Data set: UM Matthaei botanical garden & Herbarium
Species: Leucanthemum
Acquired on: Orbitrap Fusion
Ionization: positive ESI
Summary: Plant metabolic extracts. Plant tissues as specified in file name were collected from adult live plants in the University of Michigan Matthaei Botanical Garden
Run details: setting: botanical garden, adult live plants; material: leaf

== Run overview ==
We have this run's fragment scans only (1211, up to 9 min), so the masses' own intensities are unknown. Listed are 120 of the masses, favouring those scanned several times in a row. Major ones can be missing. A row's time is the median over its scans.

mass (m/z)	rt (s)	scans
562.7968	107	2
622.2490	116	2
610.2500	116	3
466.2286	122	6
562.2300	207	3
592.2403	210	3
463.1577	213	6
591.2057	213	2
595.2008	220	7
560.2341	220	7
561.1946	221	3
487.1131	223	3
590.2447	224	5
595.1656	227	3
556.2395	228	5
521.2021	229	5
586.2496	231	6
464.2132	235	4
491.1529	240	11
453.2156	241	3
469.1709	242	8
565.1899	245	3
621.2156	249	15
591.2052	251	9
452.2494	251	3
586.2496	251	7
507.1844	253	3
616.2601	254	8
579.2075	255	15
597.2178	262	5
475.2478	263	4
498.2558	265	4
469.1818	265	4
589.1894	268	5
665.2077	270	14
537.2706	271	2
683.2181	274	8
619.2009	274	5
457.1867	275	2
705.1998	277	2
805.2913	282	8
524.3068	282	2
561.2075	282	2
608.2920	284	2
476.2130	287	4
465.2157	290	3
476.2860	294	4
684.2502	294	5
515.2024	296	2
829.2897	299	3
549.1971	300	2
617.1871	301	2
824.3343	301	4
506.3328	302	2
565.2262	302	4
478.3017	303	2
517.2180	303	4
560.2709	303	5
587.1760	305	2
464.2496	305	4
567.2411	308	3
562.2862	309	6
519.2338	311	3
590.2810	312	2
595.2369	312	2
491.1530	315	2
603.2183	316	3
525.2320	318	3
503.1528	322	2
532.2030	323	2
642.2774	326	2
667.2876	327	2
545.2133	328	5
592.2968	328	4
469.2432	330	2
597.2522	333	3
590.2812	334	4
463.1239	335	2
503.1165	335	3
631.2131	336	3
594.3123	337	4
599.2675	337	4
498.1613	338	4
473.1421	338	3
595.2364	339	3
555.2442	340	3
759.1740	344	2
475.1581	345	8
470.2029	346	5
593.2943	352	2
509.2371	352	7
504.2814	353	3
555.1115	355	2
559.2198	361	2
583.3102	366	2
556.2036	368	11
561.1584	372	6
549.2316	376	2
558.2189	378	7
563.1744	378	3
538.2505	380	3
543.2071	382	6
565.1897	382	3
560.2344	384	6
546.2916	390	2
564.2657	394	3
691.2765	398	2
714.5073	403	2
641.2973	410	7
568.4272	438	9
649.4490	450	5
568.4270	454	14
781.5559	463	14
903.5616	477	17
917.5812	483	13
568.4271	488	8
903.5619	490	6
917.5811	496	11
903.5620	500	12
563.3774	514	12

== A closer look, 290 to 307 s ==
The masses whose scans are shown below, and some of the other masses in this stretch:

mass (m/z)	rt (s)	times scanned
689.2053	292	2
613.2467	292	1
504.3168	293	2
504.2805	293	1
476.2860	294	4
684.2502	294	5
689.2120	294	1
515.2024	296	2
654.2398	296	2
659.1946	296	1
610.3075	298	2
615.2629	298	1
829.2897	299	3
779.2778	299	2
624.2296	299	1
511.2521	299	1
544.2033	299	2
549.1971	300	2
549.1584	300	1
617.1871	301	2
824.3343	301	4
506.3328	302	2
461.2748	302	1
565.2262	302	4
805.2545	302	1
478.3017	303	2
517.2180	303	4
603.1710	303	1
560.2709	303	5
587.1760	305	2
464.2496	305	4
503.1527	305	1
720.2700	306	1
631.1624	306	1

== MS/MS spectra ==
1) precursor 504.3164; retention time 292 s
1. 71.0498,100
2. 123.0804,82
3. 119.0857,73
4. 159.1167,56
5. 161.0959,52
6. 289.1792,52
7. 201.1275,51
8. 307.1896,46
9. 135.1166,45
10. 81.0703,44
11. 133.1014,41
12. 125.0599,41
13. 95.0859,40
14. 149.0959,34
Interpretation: C25H46NO9+; most likely C25H42O9 as [M+NH4]+. No structure assigned. (p = 0.77).
Peak formulas, by exact mass:
71.0498 C4H7O+
81.0703 C6H9+
95.0859 C7H11+
119.0857 C9H11+
123.0804 C8H11O+
125.0599 C7H9O2+
133.1014 C10H13+
135.1166 C10H15+
149.0959 C10H13O+
159.1167 C12H15+
161.0959 C11H13O+
201.1275 C14H17O+

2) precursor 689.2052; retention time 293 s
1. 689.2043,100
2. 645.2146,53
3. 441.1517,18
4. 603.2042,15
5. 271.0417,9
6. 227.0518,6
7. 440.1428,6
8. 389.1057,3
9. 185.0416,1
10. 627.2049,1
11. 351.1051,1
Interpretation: C31H38NaO16+; most likely C31H38O16 as [M+Na]+. No structure assigned. (p = 0.98). Class: Lignan glycosides.
Peak formulas, by exact mass:
227.0518 C8H12NaO6+
271.0417 C9H12NaO8+
389.1057 C14H22NaO11+
440.1428 C22H25NaO8+•
441.1517 C22H26NaO8+
603.2042 C28H36NaO13+ (C3H2O3 lost)
645.2146 C30H38NaO14+ (CO2 lost)
689.2043 precursor

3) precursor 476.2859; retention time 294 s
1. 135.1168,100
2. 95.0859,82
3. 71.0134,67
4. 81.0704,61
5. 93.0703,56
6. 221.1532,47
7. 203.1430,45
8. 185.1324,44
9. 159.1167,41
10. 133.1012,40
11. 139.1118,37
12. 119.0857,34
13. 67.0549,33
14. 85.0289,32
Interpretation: Ion formula probably C23H42NO9+. This ion alone may not settle the call. (p = 0.86).
Peak formulas, by exact mass:
67.0549 C5H7+
71.0134 C3H3O2+
81.0704 C6H9+
85.0289 C4H5O2+
93.0703 C7H9+
95.0859 C7H11+
119.0857 C9H11+
133.1012 C10H13+
135.1168 C10H15+
139.1118 C9H15O+
159.1167 C12H15+
185.1324 C14H17+
203.1430 C14H19O+
221.1532 C14H21O2+

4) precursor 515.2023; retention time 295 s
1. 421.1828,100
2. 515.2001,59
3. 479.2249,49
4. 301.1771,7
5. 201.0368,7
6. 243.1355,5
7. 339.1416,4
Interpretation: The ion is C26H31N2O9+. A better scan would help confirm this.

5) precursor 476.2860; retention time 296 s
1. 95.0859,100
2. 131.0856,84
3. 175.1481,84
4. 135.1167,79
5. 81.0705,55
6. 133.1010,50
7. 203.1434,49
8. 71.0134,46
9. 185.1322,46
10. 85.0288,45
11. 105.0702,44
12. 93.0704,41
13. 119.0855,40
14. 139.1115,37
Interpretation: Ion formula probably C23H42NO9+. This ion alone may not settle the call. (p = 0.85).
Peak formulas, by exact mass:
71.0134 C3H3O2+
81.0705 C6H9+
85.0288 C4H5O2+
93.0704 C7H9+
95.0859 C7H11+
105.0702 C8H9+
119.0855 C9H11+
131.0856 C10H11+
133.1010 C10H13+
135.1167 C10H15+
139.1115 C9H15O+
175.1481 C13H19+
185.1322 C14H17+
203.1434 C14H19O+

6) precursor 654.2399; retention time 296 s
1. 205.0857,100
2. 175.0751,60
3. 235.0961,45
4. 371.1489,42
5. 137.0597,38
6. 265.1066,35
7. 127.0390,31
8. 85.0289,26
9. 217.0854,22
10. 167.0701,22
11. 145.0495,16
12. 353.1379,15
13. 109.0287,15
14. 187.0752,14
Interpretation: C30H40NO15+; most likely C30H36O15 as [M+NH4]+. No structure assigned. (p = 0.99). Class: Lignan glycosides.
Peak formulas, by exact mass:
85.0289 C4H5O2+
109.0287 C6H5O2+
127.0390 C6H7O3+
137.0597 C8H9O2+
145.0495 C6H9O4+
167.0701 C9H11O3+
175.0751 C11H11O2+
187.0752 C12H11O2+
205.0857 C12H13O3+
217.0854 C13H13O3+
235.0961 C13H15O4+
265.1066 C14H17O5+
353.1379 C21H21O5+
371.1489 C21H23O6+

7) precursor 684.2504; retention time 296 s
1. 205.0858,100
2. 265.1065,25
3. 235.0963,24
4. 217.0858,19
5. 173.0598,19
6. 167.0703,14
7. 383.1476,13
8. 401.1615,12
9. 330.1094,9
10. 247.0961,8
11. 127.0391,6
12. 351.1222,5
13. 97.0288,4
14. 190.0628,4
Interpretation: Comes out with scan 2, and the two masses fit one molecule, C31H38O16, as [M+Na]+ there and [M+NH4]+ here. That would make the ion C31H42NO16+.
Possible structures for C31H38O16 [M+NH4]+ (probability):
COc1cc(C2OCC3C(c4cc(OC)c(OC5OC(COC(=O)CC(=O)O)C(O)C(O)C5O)c(OC)c4)OCC23)cc(OC)c1O (in silico), p=0.22
something else, p=0.78
Peak formulas, by exact mass:
97.0288 C5H5O2+
127.0391 C6H7O3+
167.0703 C9H11O3+
173.0598 C11H9O2+
205.0858 C12H13O3+
217.0858 C13H13O3+
235.0963 C13H15O4+
247.0961 C14H15O4+
265.1065 C14H17O5+
351.1222 C21H19O5+
383.1476 C22H23O6+
401.1615 C22H25O7+

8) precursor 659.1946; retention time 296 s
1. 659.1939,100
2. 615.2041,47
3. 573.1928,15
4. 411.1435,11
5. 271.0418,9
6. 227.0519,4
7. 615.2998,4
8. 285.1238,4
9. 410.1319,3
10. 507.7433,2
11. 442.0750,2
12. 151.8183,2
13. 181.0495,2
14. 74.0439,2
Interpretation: Elutes with scan 6, and together they fit one molecule, C30H36O15, as [M+NH4]+ there and [M+Na]+ here. That would make the ion C30H36NaO15+.
Peak formulas, by exact mass:
181.0495 C9H9O4+
227.0519 C8H12NaO6+
271.0418 C9H12NaO8+
285.1238 C19H18NaO+
573.1928 C27H34NaO12+ (C3H2O3 lost)
615.2041 C29H36NaO13+ (CO2 lost)
659.1939 precursor

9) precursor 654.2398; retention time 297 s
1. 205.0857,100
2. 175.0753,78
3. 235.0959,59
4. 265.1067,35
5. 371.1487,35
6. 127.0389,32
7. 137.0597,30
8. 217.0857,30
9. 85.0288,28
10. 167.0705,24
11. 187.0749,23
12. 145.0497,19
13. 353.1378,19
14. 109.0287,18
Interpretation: C30H40NO15+; most likely C30H36O15 as [M+NH4]+. No structure assigned. (p = 0.99).
Peak formulas, by exact mass:
85.0288 C4H5O2+
109.0287 C6H5O2+
127.0389 C6H7O3+
137.0597 C8H9O2+
145.0497 C6H9O4+
167.0705 C9H11O3+
175.0753 C11H11O2+
187.0749 C12H11O2+
205.0857 C12H13O3+
217.0857 C13H13O3+
235.0959 C13H15O4+
265.1067 C14H17O5+
353.1378 C21H21O5+
371.1487 C21H23O6+

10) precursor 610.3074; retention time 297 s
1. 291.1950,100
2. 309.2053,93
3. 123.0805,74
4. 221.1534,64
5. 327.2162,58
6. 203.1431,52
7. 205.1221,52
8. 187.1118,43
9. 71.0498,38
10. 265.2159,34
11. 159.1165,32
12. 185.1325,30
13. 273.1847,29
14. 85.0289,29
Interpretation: Ion formula probably C27H48NO14+. (p = 0.77).
Peak formulas, by exact mass:
71.0498 C4H7O+
85.0289 C4H5O2+
123.0805 C8H11O+
159.1165 C12H15+
185.1325 C14H17+
187.1118 C13H15O+
203.1431 C14H19O+
205.1221 C13H17O2+
221.1534 C14H21O2+
265.2159 C17H29O2+
273.1847 C18H25O2+
291.1950 C18H27O3+
309.2053 C18H29O4+
327.2162 C18H31O5+

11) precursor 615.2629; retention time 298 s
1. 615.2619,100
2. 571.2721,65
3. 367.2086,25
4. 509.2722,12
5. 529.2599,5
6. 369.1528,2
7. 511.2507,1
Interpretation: Ion formula probably C27H44NaO14+. (p = 0.73).
Peak formulas, by exact mass:
367.2086 C18H32NaO6+
509.2722 C25H42NaO9+
529.2599 C24H42NaO11+ (C3H2O3 lost)
571.2721 C26H44NaO12+ (CO2 lost)
615.2619 precursor

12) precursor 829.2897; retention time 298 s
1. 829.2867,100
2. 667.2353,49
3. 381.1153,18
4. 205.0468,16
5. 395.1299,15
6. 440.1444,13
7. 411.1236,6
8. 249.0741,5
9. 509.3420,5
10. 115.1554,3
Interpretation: C39H50NaO18+; most likely C39H50O18 as [M+Na]+. No structure assigned. (p = 0.98).
Possible structures for C39H50O18 [M+Na]+ (probability):
COc1cc(C2OCC3C(c4cc(OC)c(OC(CO)C(O)c5cc(OC)c(OC6OC(CO)C(O)C(O)C6O)c(OC)c5)c(OC)c4)OCC23)cc(OC)c1O, p=0.29
COc1cc(C(O)C(CO)Oc2c(OC)cc(C3OCC4C(c5cc(OC)c(OC6OC(CO)C(O)C(O)C6O)c(OC)c5)OCC34)cc2OC)cc(OC)c1O, p=0.07
COc1cc(C2OCC3C(c4cc(OC)c(OC(CO)C(O)c5ccc(OC)c(OC6OC(CO)C(O)C(O)C6O)c5OC)c(OC)c4)OCC23)cc(OC)c1O (in silico), p=0.03
something else, p=0.61
Peak formulas, by exact mass:
205.0468 C9H10NaO4+
249.0741 C11H14NaO5+
381.1153 C16H22NaO9+
411.1236 C26H19O5+
440.1444 C22H25NaO8+•
667.2353 C33H40NaO13+
829.2867 precursor

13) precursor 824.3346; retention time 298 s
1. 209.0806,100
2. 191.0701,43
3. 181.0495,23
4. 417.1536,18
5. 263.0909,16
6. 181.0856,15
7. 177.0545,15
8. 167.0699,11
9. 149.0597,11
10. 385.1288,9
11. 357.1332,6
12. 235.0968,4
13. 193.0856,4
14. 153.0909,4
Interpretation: Elutes with scan 12, and together they fit one molecule, C39H50O18, as [M+Na]+ there and [M+NH4]+ here. The ion is then C39H54NO18+.
Possible structures for C39H50O18 [M+NH4]+ (probability):
COc1cc(C2OCC3C(c4cc(OC)c(OC(CO)C(O)c5cc(OC)c(OC6OC(CO)C(O)C(O)C6O)c(OC)c5)c(OC)c4)OCC23)cc(OC)c1O, p=0.09
COc1cc(C(O)C(CO)Oc2c(OC)cc(C3OCC4C(c5cc(OC)c(OC6OC(CO)C(O)C(O)C6O)c(OC)c5)OCC34)cc2OC)cc(OC)c1O, p=0.07
something else, p=0.84
Peak formulas, by exact mass:
149.0597 C9H9O2+
167.0699 C9H11O3+
177.0545 C10H9O3+
181.0495 C9H9O4+
181.0856 C10H13O3+
191.0701 C11H11O3+
209.0806 C11H13O4+
235.0968 C13H15O4+
263.0909 C14H15O5+
357.1332 C20H21O6+
385.1288 C21H21O7+
417.1536 C22H25O8+

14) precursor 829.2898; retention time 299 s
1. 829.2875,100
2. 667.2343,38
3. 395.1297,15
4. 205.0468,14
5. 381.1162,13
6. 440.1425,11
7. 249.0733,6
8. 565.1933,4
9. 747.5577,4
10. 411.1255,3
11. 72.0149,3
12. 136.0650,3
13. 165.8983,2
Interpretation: C39H50NaO18+; most likely C39H50O18 as [M+Na]+. No structure assigned. (p = 0.97). Class: Lignan glycosides.
Possible structures for C39H50O18 [M+Na]+ (probability):
COc1cc(C2OCC3C(c4cc(OC)c(OC(CO)C(O)c5cc(OC)c(OC6OC(CO)C(O)C(O)C6O)c(OC)c5)c(OC)c4)OCC23)cc(OC)c1O, p=0.29
COc1cc(C(O)C(CO)Oc2c(OC)cc(C3OCC4C(c5cc(OC)c(OC6OC(CO)C(O)C(O)C6O)c(OC)c5)OCC34)cc2OC)cc(OC)c1O, p=0.07
COc1cc(C2OCC3C(c4cc(OC)c(OC(CO)C(O)c5ccc(OC)c(OC6OC(CO)C(O)C(O)C6O)c5OC)c(OC)c4)OCC23)cc(OC)c1O (in silico), p=0.03
something else, p=0.61
Peak formulas, by exact mass:
205.0468 C9H10NaO4+
249.0733 C11H14NaO5+
381.1162 C16H22NaO9+
411.1255 C17H24NaO10+
667.2343 C33H40NaO13+
829.2875 precursor

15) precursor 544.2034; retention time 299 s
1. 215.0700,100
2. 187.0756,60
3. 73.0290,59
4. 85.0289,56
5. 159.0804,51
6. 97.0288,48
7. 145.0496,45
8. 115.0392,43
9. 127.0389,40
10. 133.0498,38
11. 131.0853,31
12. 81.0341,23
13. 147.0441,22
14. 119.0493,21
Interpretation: C24H34NO13+; most likely C24H30O13 as [M+NH4]+. No structure assigned. (p = 0.99).
Peak formulas, by exact mass:
73.0290 C3H5O2+
81.0341 C5H5O+
85.0289 C4H5O2+
97.0288 C5H5O2+
115.0392 C5H7O3+
119.0493 C8H7O+
127.0389 C6H7O3+
131.0853 C10H11+
133.0498 C5H9O4+
145.0496 C6H9O4+
147.0441 C9H7O2+
159.0804 C11H11O+
187.0756 C12H11O2+
215.0700 C13H11O3+

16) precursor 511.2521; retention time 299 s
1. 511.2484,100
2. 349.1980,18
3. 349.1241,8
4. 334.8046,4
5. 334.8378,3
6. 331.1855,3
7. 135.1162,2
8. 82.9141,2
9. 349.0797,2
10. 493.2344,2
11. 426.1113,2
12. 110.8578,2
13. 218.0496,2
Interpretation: Mass differences fit C6H10O5 to 349.1980. Fragments with one fitting formula: 135.1162 C10H15+. Formula: undetermined. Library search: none.

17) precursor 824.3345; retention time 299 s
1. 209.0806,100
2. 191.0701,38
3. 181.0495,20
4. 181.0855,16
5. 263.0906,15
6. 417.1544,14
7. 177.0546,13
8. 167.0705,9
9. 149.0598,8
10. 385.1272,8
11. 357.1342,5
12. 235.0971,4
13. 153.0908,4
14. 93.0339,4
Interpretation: Elutes with scan 12, and together they fit one molecule, C39H50O18, as [M+Na]+ there and [M+NH4]+ here. The ion is then C39H54NO18+.
Possible structures for C39H50O18 [M+NH4]+ (probability):
COc1cc(C2OCC3C(c4cc(OC)c(OC(CO)C(O)c5cc(OC)c(OC6OC(CO)C(O)C(O)C6O)c(OC)c5)c(OC)c4)OCC23)cc(OC)c1O, p=0.09
COc1cc(C(O)C(CO)Oc2c(OC)cc(C3OCC4C(c5cc(OC)c(OC6OC(CO)C(O)C(O)C6O)c(OC)c5)OCC34)cc2OC)cc(OC)c1O, p=0.07
something else, p=0.84
Peak formulas, by exact mass:
149.0598 C9H9O2+
153.0908 C9H13O2+
167.0705 C9H11O3+
177.0546 C10H9O3+
181.0495 C9H9O4+
181.0855 C10H13O3+
191.0701 C11H11O3+
209.0806 C11H13O4+
235.0971 C13H15O4+
263.0906 C14H15O5+
357.1342 C20H21O6+
385.1272 C21H21O7+
417.1544 C22H25O8+

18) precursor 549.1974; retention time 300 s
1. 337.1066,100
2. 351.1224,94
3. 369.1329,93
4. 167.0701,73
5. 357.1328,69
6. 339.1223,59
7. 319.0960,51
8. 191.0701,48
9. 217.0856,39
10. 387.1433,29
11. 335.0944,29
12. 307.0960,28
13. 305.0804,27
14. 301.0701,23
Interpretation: Tentatively COc1cc(C2Oc3c(OC)cc(C=CC=O)cc3C2COC2OC(CO)C(O)C(O)C2O)cc(OC)c1O or a related isomer (C27H32O12, [M+H]+). (p = 0.51). Class: 2-arylbenzofuran flavonoids.
Possible structures for C27H32O12 [M+H]+ (probability):
COc1cc(C2Oc3c(OC)cc(C=CC=O)cc3C2COC2OC(CO)C(O)C(O)C2O)cc(OC)c1O, p=0.29
something else, p=0.71
Peak formulas, by exact mass:
167.0701 C9H11O3+
191.0701 C11H11O3+
217.0856 C13H13O3+
301.0701 C16H13O6+
307.0960 C19H15O4+
337.1066 C20H17O5+
339.1223 C20H19O5+
351.1224 C21H19O5+
357.1328 C20H21O6+
369.1329 C21H21O6+
387.1433 C21H23O7+

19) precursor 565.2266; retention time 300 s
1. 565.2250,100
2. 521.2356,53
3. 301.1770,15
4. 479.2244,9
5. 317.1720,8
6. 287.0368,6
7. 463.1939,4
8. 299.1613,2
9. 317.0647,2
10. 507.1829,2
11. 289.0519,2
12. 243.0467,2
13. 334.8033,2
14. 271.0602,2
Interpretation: C26H38NaO12+; most likely C26H38O12 as [M+Na]+. No structure assigned. (p = 0.95).
Peak formulas, by exact mass:
287.0368 C9H12NaO9+
299.1613 C17H24NaO3+
301.1770 C17H26NaO3+
317.0647 C14H14NaO7+
317.1720 C17H26NaO4+
463.1939 C22H32NaO9+
479.2244 C23H36NaO9+ (C3H2O3 lost)
521.2356 C25H38NaO10+ (CO2 lost)
565.2250 precursor

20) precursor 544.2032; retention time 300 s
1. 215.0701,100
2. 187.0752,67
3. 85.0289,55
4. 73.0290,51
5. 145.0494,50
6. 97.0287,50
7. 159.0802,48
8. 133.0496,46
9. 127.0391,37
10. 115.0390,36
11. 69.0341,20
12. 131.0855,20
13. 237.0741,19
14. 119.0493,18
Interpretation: C24H34NO13+; most likely C24H30O13 as [M+NH4]+. No structure assigned. (p = 0.99).
Peak formulas, by exact mass:
69.0341 C4H5O+
73.0290 C3H5O2+
85.0289 C4H5O2+
97.0287 C5H5O2+
115.0390 C5H7O3+
119.0493 C8H7O+
127.0391 C6H7O3+
131.0855 C10H11+
133.0496 C5H9O4+
145.0494 C6H9O4+
159.0802 C11H11O+
187.0752 C12H11O2+
215.0701 C13H11O3+

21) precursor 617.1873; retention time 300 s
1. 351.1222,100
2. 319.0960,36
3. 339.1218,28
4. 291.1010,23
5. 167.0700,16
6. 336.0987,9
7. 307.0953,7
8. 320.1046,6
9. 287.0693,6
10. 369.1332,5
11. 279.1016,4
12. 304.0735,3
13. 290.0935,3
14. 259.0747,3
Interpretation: The ion is C30H33O14+. (p = 0.96).
Possible structures for C30H32O14 [M+H]+ (probability):
COc1cc2c(OC3OC(COC(=O)CC(=O)O)C(O)C(O)C3O)c(CO)c(C)c(-c3ccc4c(c3)OCO4)c2cc1OC (in silico), p=0.11
something else, p=0.89
Peak formulas, by exact mass:
167.0700 C9H11O3+
279.1016 C18H15O3+
287.0693 C19H11O3+
291.1010 C19H15O3+
307.0953 C19H15O4+
319.0960 C20H15O4+
339.1218 C20H19O5+
351.1222 C21H19O5+
369.1332 C21H21O6+

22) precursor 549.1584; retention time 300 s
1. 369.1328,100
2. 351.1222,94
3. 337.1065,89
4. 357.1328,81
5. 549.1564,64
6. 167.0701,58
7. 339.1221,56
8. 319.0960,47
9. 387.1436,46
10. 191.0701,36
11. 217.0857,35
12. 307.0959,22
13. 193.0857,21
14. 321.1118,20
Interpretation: Elutes with scan 15, and the two masses fit one molecule, C24H30O13, as [M+NH4]+ there and [M+Na]+ here. Without that clue: Formula candidates: C26H29O13+, score 0.51. If right, neutral C26H28O13, [M+H]+. Under C26H29O13+: assigned product ions: 387.1436 C21H23O7+, 369.1328 C21H21O6+, 357.1328 C20H21O6+, 351.1222 C21H19O5+, 339.1221 C20H19O5+, 337.1065 C20H17O5+, 321.1118 C20H17O4+, 319.0960 C20H15O4+, 307.0959 C19H15O4+, 217.0857 C13H13O3+, 193.0857 C11H13O3+, 191.0701 C11H11O3+, 167.0701 C9H11O3+. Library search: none.

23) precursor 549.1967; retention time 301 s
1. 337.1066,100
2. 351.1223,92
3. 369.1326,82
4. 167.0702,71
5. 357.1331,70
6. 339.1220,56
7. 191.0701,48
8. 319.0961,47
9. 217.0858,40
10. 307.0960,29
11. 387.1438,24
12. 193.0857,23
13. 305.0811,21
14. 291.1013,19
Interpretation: Tentatively COc1cc(C2Oc3c(OC)cc(C=CC=O)cc3C2COC2OC(CO)C(O)C(O)C2O)cc(OC)c1O or a related isomer (C27H32O12, [M+H]+). (p = 0.51). Class: 2-arylbenzofuran flavonoids.
Possible structures for C27H32O12 [M+H]+ (probability):
COc1cc(C2Oc3c(OC)cc(C=CC=O)cc3C2COC2OC(CO)C(O)C(O)C2O)cc(OC)c1O, p=0.29
something else, p=0.71
Peak formulas, by exact mass:
167.0702 C9H11O3+
191.0701 C11H11O3+
193.0857 C11H13O3+
217.0858 C13H13O3+
291.1013 C19H15O3+
307.0960 C19H15O4+
337.1066 C20H17O5+
339.1220 C20H19O5+
351.1223 C21H19O5+
357.1331 C20H21O6+
369.1326 C21H21O6+
387.1438 C21H23O7+

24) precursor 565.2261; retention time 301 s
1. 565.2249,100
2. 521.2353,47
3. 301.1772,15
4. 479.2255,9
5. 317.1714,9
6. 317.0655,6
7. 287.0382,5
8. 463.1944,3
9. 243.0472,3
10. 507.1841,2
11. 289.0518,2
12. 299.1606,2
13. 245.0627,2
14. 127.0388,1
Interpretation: C26H38NaO12+; most likely C26H38O12 as [M+Na]+. No structure assigned. (p = 0.95).
Peak formulas, by exact mass:
243.0472 C8H12NaO7+
287.0382 C9H12NaO9+
289.0518 C9H14NaO9+
301.1772 C17H26NaO3+
317.1714 C17H26NaO4+
479.2255 C23H36NaO9+ (C3H2O3 lost)
521.2353 C25H38NaO10+ (CO2 lost)
565.2249 precursor

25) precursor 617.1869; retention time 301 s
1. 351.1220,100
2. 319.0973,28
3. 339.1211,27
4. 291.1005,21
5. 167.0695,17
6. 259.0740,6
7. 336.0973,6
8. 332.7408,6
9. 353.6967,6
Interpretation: C30H33O14+; most likely C30H32O14 as [M+H]+. No structure assigned. (p = 0.70).
Possible structures for C30H32O14 [M+H]+ (probability):
COc1cc2c(OC3OC(COC(=O)CC(=O)O)C(O)C(O)C3O)c(CO)c(C)c(-c3ccc4c(c3)OCO4)c2cc1OC (in silico), p=0.11
something else, p=0.89
Peak formulas, by exact mass:
167.0695 C9H11O3+
291.1005 C19H15O3+
319.0973 C20H15O4+
351.1220 C21H19O5+

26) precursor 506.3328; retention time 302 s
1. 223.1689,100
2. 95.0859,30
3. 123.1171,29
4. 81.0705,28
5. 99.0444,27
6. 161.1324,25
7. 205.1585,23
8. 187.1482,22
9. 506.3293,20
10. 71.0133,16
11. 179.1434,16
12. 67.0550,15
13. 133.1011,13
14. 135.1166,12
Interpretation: The ion is C25H48NO9+. (p = 0.98).
Peak formulas, by exact mass:
67.0550 C5H7+
71.0133 C3H3O2+
81.0705 C6H9+
95.0859 C7H11+
99.0444 C5H7O2+
123.1171 C9H15+
133.1011 C10H13+
135.1166 C10H15+
161.1324 C12H17+
179.1434 C12H19O+
187.1482 C14H19+
205.1585 C14H21O+
223.1689 C14H23O2+
506.3293 precursor

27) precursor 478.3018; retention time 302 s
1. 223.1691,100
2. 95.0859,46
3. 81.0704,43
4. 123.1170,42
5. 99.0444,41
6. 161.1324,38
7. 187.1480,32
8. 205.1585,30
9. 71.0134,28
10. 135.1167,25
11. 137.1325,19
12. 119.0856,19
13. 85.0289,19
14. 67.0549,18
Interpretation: Ion formula probably C23H44NO9+. This ion alone may not settle the call. (p = 0.68).
Peak formulas, by exact mass:
67.0549 C5H7+
71.0134 C3H3O2+
81.0704 C6H9+
85.0289 C4H5O2+
95.0859 C7H11+
99.0444 C5H7O2+
119.0856 C9H11+
123.1170 C9H15+
135.1167 C10H15+
137.1325 C10H17+
161.1324 C12H17+
187.1480 C14H19+
205.1585 C14H21O+
223.1691 C14H23O2+

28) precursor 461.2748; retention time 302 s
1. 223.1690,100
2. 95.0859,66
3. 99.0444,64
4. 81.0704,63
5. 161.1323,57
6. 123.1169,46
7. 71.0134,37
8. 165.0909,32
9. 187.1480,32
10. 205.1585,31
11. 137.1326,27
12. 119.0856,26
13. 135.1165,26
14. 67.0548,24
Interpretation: Formula candidates: C23H41O9+, score 0.80. If right, neutral C23H40O9, [M+H]+. Under C23H41O9+: fragment formulas: 223.1690 C14H23O2+, 205.1585 C14H21O+, 187.1480 C14H19+, 165.0909 C10H13O2+, 161.1323 C12H17+, 137.1326 C10H17+, 135.1165 C10H15+, 123.1169 C9H15+, 119.0856 C9H11+, 99.0444 C5H7O2+, 95.0859 C7H11+, 81.0704 C6H9+, 71.0134 C3H3O2+, 67.0548 C5H7+. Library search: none. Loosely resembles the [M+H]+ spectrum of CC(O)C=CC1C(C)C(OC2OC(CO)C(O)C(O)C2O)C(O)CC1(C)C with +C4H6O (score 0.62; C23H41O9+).

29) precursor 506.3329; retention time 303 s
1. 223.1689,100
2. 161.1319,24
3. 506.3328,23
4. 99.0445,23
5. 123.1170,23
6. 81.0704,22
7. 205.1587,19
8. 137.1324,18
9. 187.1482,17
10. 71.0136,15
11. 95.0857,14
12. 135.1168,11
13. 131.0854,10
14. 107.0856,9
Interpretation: The ion is C25H48NO9+. (p = 0.98).
Peak formulas, by exact mass:
71.0136 C3H3O2+
81.0704 C6H9+
95.0857 C7H11+
99.0445 C5H7O2+
107.0856 C8H11+
123.1170 C9H15+
131.0854 C10H11+
135.1168 C10H15+
137.1324 C10H17+
161.1319 C12H17+
187.1482 C14H19+
205.1587 C14H21O+
223.1689 C14H23O2+
506.3328 precursor

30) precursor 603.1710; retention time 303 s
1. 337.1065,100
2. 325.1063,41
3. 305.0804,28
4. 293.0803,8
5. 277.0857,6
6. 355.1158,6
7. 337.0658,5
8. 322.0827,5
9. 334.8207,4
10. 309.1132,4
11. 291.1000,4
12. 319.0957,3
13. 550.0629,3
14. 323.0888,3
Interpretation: Ion formula probably C29H31O14+. (p = 0.85).
Peak formulas, by exact mass:
277.0857 C18H13O3+
293.0803 C18H13O4+
305.0804 C19H13O4+
325.1063 C19H17O5+
337.1065 C20H17O5+

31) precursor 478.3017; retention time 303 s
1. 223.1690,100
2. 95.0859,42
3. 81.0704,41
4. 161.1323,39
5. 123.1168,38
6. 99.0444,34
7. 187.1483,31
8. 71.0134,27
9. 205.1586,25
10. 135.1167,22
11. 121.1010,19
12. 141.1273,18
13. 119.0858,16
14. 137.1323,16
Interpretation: Ion formula probably C23H44NO9+. This ion alone may not settle the call. (p = 0.71).
Peak formulas, by exact mass:
71.0134 C3H3O2+
81.0704 C6H9+
95.0859 C7H11+
99.0444 C5H7O2+
119.0858 C9H11+
121.1010 C9H13+
123.1168 C9H15+
135.1167 C10H15+
137.1323 C10H17+
141.1273 C9H17O+
161.1323 C12H17+
187.1483 C14H19+
205.1586 C14H21O+
223.1690 C14H23O2+

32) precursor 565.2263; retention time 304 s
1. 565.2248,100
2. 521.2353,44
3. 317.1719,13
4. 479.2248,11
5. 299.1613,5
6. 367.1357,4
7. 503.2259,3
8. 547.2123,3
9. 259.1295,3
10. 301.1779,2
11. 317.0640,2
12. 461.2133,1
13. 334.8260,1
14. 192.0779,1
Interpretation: C26H38NaO12+; most likely C26H38O12 as [M+Na]+. No structure assigned. (p = 0.93).
Peak formulas, by exact mass:
259.1295 C14H20NaO3+
299.1613 C17H24NaO3+
317.1719 C17H26NaO4+
367.1357 C16H24NaO8+
479.2248 C23H36NaO9+ (C3H2O3 lost)
503.2259 C25H36NaO9+ (CH2O3 lost)
521.2353 C25H38NaO10+ (CO2 lost)
565.2248 precursor

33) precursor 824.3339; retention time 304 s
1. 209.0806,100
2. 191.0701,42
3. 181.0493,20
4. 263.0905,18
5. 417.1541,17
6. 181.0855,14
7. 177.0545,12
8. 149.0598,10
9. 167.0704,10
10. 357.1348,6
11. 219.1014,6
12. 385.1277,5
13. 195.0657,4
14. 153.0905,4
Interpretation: Appears at about the same time as scan 12, and the two masses fit one molecule, C39H50O18, as [M+Na]+ there and [M+NH4]+ here. That would make the ion C39H54NO18+.
Possible structures for C39H50O18 [M+NH4]+ (probability):
COc1cc(C2OCC3C(c4cc(OC)c(OC(CO)C(O)c5cc(OC)c(OC6OC(CO)C(O)C(O)C6O)c(OC)c5)c(OC)c4)OCC23)cc(OC)c1O, p=0.09
COc1cc(C(O)C(CO)Oc2c(OC)cc(C3OCC4C(c5cc(OC)c(OC6OC(CO)C(O)C(O)C6O)c(OC)c5)OCC34)cc2OC)cc(OC)c1O, p=0.07
something else, p=0.84
Peak formulas, by exact mass:
149.0598 C9H9O2+
167.0704 C9H11O3+
177.0545 C10H9O3+
181.0493 C9H9O4+
181.0855 C10H13O3+
191.0701 C11H11O3+
195.0657 C10H11O4+
209.0806 C11H13O4+
219.1014 C13H15O3+
263.0905 C14H15O5+
357.1348 C20H21O6+
385.1277 C21H21O7+
417.1541 C22H25O8+

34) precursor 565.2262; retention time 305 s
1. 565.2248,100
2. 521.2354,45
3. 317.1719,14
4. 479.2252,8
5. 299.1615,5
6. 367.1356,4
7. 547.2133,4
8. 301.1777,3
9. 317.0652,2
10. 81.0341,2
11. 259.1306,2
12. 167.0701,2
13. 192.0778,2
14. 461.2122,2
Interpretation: C26H38NaO12+; most likely C26H38O12 as [M+Na]+. No structure assigned. (p = 0.94).
Peak formulas, by exact mass:
81.0341 C5H5O+
259.1306 C14H20NaO3+
299.1615 C17H24NaO3+
301.1777 C17H26NaO3+
317.0652 C14H14NaO7+
317.1719 C17H26NaO4+
367.1356 C16H24NaO8+
479.2252 C23H36NaO9+ (C3H2O3 lost)
521.2354 C25H38NaO10+ (CO2 lost)
547.2133 C26H36NaO11+ (H2O lost)
565.2248 precursor

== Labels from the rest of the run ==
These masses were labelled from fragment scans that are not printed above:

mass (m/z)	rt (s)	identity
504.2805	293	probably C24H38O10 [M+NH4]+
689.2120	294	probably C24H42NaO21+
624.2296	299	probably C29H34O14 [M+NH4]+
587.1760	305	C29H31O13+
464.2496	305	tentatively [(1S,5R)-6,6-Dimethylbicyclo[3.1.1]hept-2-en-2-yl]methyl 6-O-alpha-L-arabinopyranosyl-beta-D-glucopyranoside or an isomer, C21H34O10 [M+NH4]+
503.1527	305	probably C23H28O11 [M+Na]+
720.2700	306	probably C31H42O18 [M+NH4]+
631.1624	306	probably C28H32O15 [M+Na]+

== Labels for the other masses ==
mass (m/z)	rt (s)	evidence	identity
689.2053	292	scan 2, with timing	probably [M+Na]+ of the molecule that gives 684.2502 (C31H38O16)
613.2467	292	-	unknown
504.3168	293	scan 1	probably C25H42O9 [M+NH4]+
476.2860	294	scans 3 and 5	tentatively C23H42NO9+
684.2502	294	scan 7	probably C31H38O16 [M+NH4]+
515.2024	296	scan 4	probably C26H31N2O9+
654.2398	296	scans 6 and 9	probably C30H36O15 [M+NH4]+
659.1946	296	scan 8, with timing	probably [M+Na]+ of the molecule that gives 654.2398 (C30H36O15)
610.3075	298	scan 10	tentatively C27H48NO14+
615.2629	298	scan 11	tentatively C27H44NaO14+
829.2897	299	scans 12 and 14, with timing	probably [M+Na]+ of the molecule that gives 824.3343 (C39H50O18)
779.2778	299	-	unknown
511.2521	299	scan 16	unknown
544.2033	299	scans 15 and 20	probably C24H30O13 [M+NH4]+
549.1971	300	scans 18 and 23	tentatively COc1cc(C2Oc3c(OC)cc(C=CC=O)cc3C2COC2OC(CO)C(O)C(O)C2O)cc(OC)c1O or an isomer, C27H32O12 [M+H]+
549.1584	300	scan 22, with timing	probably [M+Na]+ of the molecule that gives 544.2033 (C24H30O13)
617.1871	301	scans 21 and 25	probably C30H32O14 [M+H]+
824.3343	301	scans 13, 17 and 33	probably C39H50O18 [M+NH4]+
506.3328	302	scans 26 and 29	C25H48NO9+
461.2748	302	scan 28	unknown
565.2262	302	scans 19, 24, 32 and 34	probably C26H38O12 [M+Na]+
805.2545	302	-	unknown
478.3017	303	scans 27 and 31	tentatively C23H44NO9+
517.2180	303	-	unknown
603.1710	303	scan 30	tentatively C29H31O14+
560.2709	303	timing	probably [M+NH4]+ of the molecule that gives 565.2262 (C26H38O12)

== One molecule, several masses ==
- At 294 s, 2 masses probably come from one molecule, C31H38O16: 684.2502 [M+NH4]+ and 689.2053 [M+Na]+.
- At 296 s, 2 masses probably come from one molecule, C30H36O15: 654.2398 [M+NH4]+ and 659.1946 [M+Na]+.
- At 299 s, 2 masses probably come from one molecule, C24H30O13: 544.2033 [M+NH4]+ and 549.1584 [M+Na]+.
- At 301 s, 2 masses probably come from one molecule, C39H50O18: 824.3343 [M+NH4]+ and 829.2897 [M+Na]+.
- At 302 s, 2 masses probably come from one molecule, C26H38O12: 565.2262 [M+Na]+ and 560.2709 [M+NH4]+.